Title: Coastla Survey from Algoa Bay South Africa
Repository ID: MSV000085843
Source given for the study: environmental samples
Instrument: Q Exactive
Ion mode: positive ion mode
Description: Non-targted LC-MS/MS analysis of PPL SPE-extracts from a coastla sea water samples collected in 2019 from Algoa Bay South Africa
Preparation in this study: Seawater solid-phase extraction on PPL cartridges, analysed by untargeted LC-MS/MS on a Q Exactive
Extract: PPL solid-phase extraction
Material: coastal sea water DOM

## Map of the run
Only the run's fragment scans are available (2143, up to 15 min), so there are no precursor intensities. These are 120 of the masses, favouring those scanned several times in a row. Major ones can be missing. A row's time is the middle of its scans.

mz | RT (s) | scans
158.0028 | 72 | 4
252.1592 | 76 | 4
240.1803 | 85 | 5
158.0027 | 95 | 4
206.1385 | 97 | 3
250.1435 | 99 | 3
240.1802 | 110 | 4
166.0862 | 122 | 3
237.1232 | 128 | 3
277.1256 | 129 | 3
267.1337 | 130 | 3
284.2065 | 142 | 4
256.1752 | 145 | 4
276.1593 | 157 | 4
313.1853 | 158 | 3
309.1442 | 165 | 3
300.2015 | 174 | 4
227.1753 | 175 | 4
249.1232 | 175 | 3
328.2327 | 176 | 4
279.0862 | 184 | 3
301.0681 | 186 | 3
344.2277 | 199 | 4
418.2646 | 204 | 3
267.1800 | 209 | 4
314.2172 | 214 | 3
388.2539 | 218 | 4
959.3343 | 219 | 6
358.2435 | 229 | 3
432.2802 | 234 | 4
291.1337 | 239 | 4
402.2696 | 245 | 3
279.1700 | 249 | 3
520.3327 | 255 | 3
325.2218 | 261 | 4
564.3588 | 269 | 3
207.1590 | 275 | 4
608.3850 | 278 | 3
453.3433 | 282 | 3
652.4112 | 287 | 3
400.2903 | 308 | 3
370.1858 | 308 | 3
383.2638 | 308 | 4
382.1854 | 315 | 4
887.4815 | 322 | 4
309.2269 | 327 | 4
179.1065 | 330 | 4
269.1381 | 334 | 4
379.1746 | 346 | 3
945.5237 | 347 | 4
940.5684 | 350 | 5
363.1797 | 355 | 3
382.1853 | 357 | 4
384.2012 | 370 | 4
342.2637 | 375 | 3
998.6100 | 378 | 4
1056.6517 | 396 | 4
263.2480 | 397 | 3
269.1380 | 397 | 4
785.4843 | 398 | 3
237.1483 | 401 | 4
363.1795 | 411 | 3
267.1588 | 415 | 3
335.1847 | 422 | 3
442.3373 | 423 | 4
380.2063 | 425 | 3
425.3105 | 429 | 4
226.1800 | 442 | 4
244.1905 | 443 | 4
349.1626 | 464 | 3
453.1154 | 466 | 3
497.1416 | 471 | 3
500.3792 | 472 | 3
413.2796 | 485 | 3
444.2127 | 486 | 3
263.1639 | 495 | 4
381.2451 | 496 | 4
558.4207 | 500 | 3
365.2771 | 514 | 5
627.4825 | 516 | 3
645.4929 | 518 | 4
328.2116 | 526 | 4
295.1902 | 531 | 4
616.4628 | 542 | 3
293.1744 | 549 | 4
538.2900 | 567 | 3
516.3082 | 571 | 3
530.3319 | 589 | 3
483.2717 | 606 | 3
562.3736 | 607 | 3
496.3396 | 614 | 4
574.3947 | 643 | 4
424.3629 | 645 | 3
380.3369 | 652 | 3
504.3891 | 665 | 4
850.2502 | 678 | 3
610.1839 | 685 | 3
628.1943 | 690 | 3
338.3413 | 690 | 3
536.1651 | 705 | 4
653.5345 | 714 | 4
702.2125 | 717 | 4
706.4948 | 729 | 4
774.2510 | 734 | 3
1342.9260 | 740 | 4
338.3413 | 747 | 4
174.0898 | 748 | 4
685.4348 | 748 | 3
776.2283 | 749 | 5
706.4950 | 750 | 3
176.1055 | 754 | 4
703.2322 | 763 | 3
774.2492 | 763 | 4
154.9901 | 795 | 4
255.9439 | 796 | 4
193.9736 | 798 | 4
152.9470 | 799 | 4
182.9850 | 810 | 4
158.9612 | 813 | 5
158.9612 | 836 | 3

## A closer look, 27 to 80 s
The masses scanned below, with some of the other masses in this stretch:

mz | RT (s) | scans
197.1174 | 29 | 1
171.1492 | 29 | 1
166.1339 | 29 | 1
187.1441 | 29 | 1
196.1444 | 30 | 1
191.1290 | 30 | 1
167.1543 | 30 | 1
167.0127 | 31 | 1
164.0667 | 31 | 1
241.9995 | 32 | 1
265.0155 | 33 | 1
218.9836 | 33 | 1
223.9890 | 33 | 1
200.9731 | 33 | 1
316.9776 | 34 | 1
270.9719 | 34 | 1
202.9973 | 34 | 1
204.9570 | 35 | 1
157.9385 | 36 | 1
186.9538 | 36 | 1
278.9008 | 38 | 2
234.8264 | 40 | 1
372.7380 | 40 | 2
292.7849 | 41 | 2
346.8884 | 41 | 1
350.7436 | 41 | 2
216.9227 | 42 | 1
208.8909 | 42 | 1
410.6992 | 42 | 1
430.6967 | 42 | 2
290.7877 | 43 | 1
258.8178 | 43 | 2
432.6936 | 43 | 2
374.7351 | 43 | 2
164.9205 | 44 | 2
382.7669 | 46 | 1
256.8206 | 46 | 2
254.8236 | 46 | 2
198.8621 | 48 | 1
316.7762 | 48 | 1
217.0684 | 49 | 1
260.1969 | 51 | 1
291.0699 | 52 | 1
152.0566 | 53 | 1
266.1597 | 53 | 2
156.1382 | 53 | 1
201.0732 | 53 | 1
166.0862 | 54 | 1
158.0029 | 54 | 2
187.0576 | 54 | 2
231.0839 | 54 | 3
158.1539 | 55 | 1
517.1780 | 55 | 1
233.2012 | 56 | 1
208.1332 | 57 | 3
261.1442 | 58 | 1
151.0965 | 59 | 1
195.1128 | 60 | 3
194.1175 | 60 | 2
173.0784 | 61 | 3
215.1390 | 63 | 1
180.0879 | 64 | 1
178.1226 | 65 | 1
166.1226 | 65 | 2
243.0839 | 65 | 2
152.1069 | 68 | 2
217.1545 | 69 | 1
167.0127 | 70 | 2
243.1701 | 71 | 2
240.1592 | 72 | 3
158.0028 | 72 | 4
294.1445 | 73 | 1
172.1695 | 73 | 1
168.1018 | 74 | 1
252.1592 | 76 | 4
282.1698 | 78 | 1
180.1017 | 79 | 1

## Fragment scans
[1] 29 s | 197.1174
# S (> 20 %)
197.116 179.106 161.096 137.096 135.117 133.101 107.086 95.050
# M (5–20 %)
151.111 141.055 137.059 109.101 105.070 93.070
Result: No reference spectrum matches. Formula: undetermined. Neutral losses: 2 H2O to 161.096, CH2O2 to 151.111, C4H8 to 141.055, CH2O2 + H2O to 133.101. Small ions: 141.055 C7H9O3+, 135.117 C10H15+, 133.101 C10H13+, 109.101 C8H13+, 107.086 C8H11+, 105.070 C8H9+, 95.050 C6H7O+, 93.070 C7H9+.

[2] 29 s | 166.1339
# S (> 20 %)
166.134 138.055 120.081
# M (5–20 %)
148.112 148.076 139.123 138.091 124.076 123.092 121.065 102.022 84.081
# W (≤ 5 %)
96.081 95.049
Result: The ion is C9H16N3+. A better scan would help confirm this.

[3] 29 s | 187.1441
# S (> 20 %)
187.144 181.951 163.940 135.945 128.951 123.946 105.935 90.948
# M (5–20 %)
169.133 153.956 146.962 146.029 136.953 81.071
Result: Reads as inorganic or metal-containing ion.

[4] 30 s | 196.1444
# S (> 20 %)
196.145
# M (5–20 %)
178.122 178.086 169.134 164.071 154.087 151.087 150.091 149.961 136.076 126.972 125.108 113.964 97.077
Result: Best ion formula, uncertain: C10H18N3O+. This ion alone may not settle the call.
Peak assignments:
196.145 = C10H18N3O+ precursor
169.134 = C9H17N2O+ (loss of HCN)
151.087 = C8H11N2O+ (loss of C2H7N)
150.091 = C9H12NO+ (loss of CH6N2)
136.076 = C8H10NO+ (loss of C2H8N2)
125.108 = C7H13N2+ (loss of C3H5NO)
97.077 = C5H9N2+ (loss of C5H9NO)

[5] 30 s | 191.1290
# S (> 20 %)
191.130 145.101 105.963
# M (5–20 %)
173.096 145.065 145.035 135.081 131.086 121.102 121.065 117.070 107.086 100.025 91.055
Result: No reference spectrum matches. Formula: undetermined. Small ions: 145.101 C11H13+, 135.081 C9H11O+, 131.086 C10H11+, 121.102 C9H13+, 121.065 C8H9O+, 117.070 C9H9+.

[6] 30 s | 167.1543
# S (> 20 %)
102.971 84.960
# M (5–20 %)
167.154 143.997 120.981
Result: Reads as inorganic or metal-containing ion. A better scan would help confirm this.

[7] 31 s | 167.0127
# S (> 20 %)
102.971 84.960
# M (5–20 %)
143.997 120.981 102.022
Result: Reads as inorganic or metal-containing ion.

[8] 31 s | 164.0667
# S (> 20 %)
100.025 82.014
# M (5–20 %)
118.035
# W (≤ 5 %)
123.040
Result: Reads as magnesium adduct ion (MgC6H10N3O+).

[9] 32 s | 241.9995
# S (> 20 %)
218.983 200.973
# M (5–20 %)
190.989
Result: Reads as inorganic or metal-containing ion.

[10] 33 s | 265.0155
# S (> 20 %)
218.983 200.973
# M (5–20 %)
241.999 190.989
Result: Reads as metal adduct ion.

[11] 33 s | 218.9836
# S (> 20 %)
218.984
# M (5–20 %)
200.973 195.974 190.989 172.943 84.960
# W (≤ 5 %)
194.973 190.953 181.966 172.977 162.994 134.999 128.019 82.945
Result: Reads as inorganic or metal-containing ion.

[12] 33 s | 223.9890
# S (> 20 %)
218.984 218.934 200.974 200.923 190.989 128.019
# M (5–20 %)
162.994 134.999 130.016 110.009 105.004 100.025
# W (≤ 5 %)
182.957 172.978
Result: Reads as inorganic or metal-containing ion. A better scan would help confirm this.

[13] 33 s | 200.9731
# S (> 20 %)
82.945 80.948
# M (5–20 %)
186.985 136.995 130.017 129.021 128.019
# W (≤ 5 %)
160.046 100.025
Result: Reads as inorganic or metal-containing ion. A better scan would help confirm this.

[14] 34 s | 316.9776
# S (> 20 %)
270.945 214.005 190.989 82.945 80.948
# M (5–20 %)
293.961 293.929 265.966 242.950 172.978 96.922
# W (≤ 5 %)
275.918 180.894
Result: Reads as inorganic or metal-containing ion.

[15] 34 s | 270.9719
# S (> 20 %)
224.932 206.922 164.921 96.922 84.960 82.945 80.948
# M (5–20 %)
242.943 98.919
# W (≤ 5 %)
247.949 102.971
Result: Reads as inorganic or metal-containing ion.

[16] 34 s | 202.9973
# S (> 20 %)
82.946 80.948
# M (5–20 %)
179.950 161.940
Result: Reads as inorganic or metal-containing ion.

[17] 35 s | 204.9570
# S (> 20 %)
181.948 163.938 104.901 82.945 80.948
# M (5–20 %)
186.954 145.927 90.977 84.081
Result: Reads as inorganic or metal-containing ion.

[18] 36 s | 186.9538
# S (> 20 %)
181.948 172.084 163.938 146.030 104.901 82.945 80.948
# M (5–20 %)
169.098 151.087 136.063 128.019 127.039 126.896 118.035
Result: Reads as inorganic or metal-containing ion. A better scan would help confirm this.

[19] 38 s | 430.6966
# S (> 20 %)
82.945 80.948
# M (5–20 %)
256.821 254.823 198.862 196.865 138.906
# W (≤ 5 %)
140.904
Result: Reads as inorganic or metal-containing ion.

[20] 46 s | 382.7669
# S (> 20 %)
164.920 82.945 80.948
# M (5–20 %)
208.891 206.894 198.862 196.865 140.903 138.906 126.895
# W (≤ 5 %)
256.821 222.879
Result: Reads as inorganic or metal-containing ion.

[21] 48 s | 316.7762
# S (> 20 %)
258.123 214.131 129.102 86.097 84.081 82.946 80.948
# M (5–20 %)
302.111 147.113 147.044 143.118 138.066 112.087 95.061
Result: Reads as inorganic or metal-containing ion. A better scan would help confirm this.

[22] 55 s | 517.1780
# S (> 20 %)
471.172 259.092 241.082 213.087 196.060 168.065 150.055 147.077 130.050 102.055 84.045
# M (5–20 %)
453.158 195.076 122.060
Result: Best ion formula, uncertain: C20H29N4O12+.
Peak assignments:
471.172 = C19H27N4O10+ (loss of CH2O2)
259.092 = C10H15N2O6+
241.082 = C10H13N2O5+
213.087 = C9H13N2O4+
196.060 = C9H10NO4+
195.076 = C9H11N2O3+
168.065 = C8H10NO3+
150.055 = C8H8NO2+
147.077 = C5H11N2O3+
130.050 = C5H8NO3+
122.060 = C7H8NO+
102.055 = C4H8NO2+
84.045 = C4H6NO+

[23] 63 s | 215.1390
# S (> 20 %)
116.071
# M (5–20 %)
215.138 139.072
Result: C10H19N2O3+; most likely C10H18N2O3 as [M+H]+. No structure assigned. Class: Carboxylic acids and derivatives.
Peak assignments:
215.138 = C10H19N2O3+ precursor
116.071 = C5H10NO2+ (loss of C5H9NO)

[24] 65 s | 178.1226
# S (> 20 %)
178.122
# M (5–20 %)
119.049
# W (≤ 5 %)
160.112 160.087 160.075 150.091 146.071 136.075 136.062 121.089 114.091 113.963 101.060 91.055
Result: C11H16NO+; most likely C11H15NO as [M+H]+. No structure assigned.
Peak assignments:
178.122 = C11H16NO+ precursor
160.112 = C11H14N+ (loss of H2O)
150.091 = C9H12NO+ (loss of C2H4)
136.075 = C8H10NO+ (loss of C3H6)
121.089 = C8H11N+•
119.049 = C8H7O+ (loss of C3H9N)
114.091 = C6H12NO+ (loss of C5H4)
91.055 = C7H7+ (loss of C4H9NO)

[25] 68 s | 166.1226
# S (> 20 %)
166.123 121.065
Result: The ion is C10H16NO+.
Peak assignments:
166.123 = C10H16NO+ precursor
121.065 = C8H9O+ (loss of C2H7N)

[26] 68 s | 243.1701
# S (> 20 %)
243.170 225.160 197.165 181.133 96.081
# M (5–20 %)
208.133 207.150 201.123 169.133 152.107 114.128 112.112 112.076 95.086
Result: The ion is C12H23N2O3+.
Peak assignments:
243.170 = C12H23N2O3+ precursor
225.160 = C12H21N2O2+ (loss of H2O)
208.133 = C12H18NO2+ (loss of H2O + NH3)
207.150 = C12H19N2O+ (loss of 2 H2O)
201.123 = C9H17N2O3+ (loss of C3H6)
197.165 = C11H21N2O+ (loss of CH2O2)
181.133 = C10H17N2O+ (loss of C2H6O2)
169.133 = C9H17N2O+ (loss of C3H6O2)
152.107 = C9H14NO+ (loss of C3H9NO2)
114.128 = C7H16N+
112.112 = C7H14N+
112.076 = C6H10NO+
96.081 = C6H10N+
95.086 = C7H11+

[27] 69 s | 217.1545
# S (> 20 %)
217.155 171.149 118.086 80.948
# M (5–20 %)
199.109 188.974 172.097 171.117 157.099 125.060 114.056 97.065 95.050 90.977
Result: C10H21N2O3+; most likely C10H20N2O3 as [M+H]+. No structure assigned. Class: Carboxylic acids and derivatives.
Peak assignments:
217.155 = C10H21N2O3+ precursor
172.097 = C8H14NO3+ (loss of C2H7N)
171.149 = C9H19N2O+ (loss of CH2O2)
125.060 = C7H9O2+
118.086 = C5H12NO2+ (loss of C5H9NO)
114.056 = C5H8NO2+
97.065 = C6H9O+
95.050 = C6H7O+

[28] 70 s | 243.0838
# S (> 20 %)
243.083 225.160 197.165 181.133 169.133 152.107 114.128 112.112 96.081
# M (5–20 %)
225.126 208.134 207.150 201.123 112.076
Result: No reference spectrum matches. Formula: undetermined. Small ions: 112.076 C6H10NO+, 96.081 C6H10N+.

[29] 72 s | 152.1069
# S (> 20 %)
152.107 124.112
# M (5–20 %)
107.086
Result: The ion is C9H14NO+.
Peak assignments:
152.107 = C9H14NO+ precursor
124.112 = C8H14N+ (loss of CO)
107.086 = C8H11+ (loss of CH3NO)

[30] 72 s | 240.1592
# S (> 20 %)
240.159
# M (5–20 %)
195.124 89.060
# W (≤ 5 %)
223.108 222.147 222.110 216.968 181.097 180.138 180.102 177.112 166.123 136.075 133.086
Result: Best ion formula, uncertain: C13H22NO3+.

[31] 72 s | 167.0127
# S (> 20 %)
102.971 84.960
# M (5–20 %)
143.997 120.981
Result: Reads as inorganic or metal-containing ion.

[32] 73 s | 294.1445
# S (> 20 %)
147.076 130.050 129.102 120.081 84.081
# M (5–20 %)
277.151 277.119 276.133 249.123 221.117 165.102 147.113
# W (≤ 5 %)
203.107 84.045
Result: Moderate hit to Phe-Gln, NC(=O)CCC(NC(=O)C(N)Cc1ccccc1)C(=O)O; C14H19N3O4 as [M+H]+. The formula is firmer than the structure.
Peak assignments:
277.119 = C14H17N2O4+ (loss of NH3)
249.123 = C13H17N2O3+ (loss of CH3NO)
165.102 = C9H13N2O+
147.113 = C6H15N2O2+
147.076 = C5H11N2O3+
130.050 = C5H8NO3+
129.102 = C6H13N2O+
120.081 = C8H10N+
84.081 = C5H10N+
84.045 = C4H6NO+

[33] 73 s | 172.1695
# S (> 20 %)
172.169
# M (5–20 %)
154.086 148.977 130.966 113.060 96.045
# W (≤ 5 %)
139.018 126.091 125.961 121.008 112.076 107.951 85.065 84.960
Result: Best ion formula, uncertain: C10H22NO+.

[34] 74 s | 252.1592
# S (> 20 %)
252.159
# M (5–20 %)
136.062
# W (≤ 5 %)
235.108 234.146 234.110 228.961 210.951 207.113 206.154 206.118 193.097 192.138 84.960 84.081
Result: Best ion formula, uncertain: C14H22NO3+. This ion alone may not settle the call.

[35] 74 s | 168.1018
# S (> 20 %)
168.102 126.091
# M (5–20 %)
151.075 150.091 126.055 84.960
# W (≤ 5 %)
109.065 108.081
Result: C9H14NO2+; most likely C9H13NO2 as [M+H]+. No structure assigned.
Peak assignments:
168.102 = C9H14NO2+ precursor
151.075 = C9H11O2+ (loss of NH3)
150.091 = C9H12NO+ (loss of H2O)
126.091 = C7H12NO+ (loss of C2H2O)
126.055 = C6H8NO2+ (loss of C3H6)
109.065 = C7H9O+ (loss of C2H5NO)
108.081 = C7H10N+ (loss of C2H4O2)

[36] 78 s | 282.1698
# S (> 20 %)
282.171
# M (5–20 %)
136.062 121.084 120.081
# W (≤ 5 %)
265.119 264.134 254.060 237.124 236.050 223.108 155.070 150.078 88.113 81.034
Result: The ion is C15H24NO4+.

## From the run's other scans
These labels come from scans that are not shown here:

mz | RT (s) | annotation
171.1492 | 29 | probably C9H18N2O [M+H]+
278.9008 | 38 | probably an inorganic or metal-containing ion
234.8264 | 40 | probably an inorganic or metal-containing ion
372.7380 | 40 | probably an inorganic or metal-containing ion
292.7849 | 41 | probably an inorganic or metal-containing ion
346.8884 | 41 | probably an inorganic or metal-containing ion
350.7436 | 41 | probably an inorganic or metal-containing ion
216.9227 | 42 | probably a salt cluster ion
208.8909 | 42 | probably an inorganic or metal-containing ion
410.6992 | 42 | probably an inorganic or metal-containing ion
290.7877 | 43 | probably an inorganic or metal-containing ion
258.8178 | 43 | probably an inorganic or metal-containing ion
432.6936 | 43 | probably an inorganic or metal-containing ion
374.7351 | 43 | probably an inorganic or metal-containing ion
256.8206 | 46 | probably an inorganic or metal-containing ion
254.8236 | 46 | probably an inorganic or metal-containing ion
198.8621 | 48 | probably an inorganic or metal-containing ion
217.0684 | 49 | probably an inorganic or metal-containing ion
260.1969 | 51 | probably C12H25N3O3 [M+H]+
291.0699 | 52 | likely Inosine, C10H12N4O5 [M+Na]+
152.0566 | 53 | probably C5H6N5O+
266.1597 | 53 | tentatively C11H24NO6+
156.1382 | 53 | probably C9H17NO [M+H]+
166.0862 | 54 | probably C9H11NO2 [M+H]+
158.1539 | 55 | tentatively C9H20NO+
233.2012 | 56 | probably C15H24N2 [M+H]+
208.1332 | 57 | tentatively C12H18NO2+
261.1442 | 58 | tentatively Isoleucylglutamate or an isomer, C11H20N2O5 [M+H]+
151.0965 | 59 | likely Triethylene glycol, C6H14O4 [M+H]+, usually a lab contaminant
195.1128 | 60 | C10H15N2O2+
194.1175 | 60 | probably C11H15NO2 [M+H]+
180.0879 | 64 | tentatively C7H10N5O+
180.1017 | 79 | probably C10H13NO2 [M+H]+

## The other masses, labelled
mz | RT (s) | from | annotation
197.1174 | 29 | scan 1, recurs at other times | no label (perhaps background, or a peak's tail)
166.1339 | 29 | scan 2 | probably C9H16N3+
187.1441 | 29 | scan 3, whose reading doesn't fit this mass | no label
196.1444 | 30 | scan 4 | tentatively C10H18N3O+
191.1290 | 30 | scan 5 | no label
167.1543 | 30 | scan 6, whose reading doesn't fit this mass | no label
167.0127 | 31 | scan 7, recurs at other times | probably an inorganic or metal-containing ion (perhaps background, or a peak's tail)
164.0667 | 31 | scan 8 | probably a magnesium adduct ion
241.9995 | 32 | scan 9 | probably an inorganic or metal-containing ion
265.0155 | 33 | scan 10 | probably a metal adduct ion
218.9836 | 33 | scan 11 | probably an inorganic or metal-containing ion
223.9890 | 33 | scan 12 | probably an inorganic or metal-containing ion
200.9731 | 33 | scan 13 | probably an inorganic or metal-containing ion
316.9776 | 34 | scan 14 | probably an inorganic or metal-containing ion
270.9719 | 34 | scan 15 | probably an inorganic or metal-containing ion
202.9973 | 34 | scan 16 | probably an inorganic or metal-containing ion
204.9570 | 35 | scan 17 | probably an inorganic or metal-containing ion
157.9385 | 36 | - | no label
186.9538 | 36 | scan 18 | probably an inorganic or metal-containing ion
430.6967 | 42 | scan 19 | probably an inorganic or metal-containing ion
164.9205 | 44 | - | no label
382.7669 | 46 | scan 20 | probably an inorganic or metal-containing ion
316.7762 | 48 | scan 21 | probably an inorganic or metal-containing ion
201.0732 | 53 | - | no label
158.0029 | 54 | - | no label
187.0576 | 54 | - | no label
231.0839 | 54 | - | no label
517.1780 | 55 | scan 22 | tentatively C20H29N4O12+
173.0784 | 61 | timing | probably [M+Na]+ of the molecule that gives 151.0965 (likely Triethylene glycol), usually a lab contaminant
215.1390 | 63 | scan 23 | probably C10H18N2O3 [M+H]+
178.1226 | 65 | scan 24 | probably C11H15NO [M+H]+
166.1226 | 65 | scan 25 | C10H16NO+
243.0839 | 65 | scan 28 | no label
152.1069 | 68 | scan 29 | C9H14NO+
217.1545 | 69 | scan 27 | probably C10H20N2O3 [M+H]+
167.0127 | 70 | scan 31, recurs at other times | probably an inorganic or metal-containing ion (perhaps background, or a peak's tail)
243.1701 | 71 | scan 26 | C12H23N2O3+
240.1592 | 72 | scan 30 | tentatively C13H22NO3+
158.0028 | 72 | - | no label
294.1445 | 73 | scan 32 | tentatively Phe-Gln or an isomer, C14H19N3O4 [M+H]+
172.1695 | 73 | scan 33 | tentatively C10H22NO+
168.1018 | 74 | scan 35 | probably C9H13NO2 [M+H]+
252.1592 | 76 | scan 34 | tentatively C14H22NO3+
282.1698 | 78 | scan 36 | probably C15H24NO4+

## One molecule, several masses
- At 59 s, 2 masses probably come from one molecule, likely Triethylene glycol (C6H14O4), usually a lab contaminant: 151.0965 [M+H]+ and 173.0784 [M+Na]+.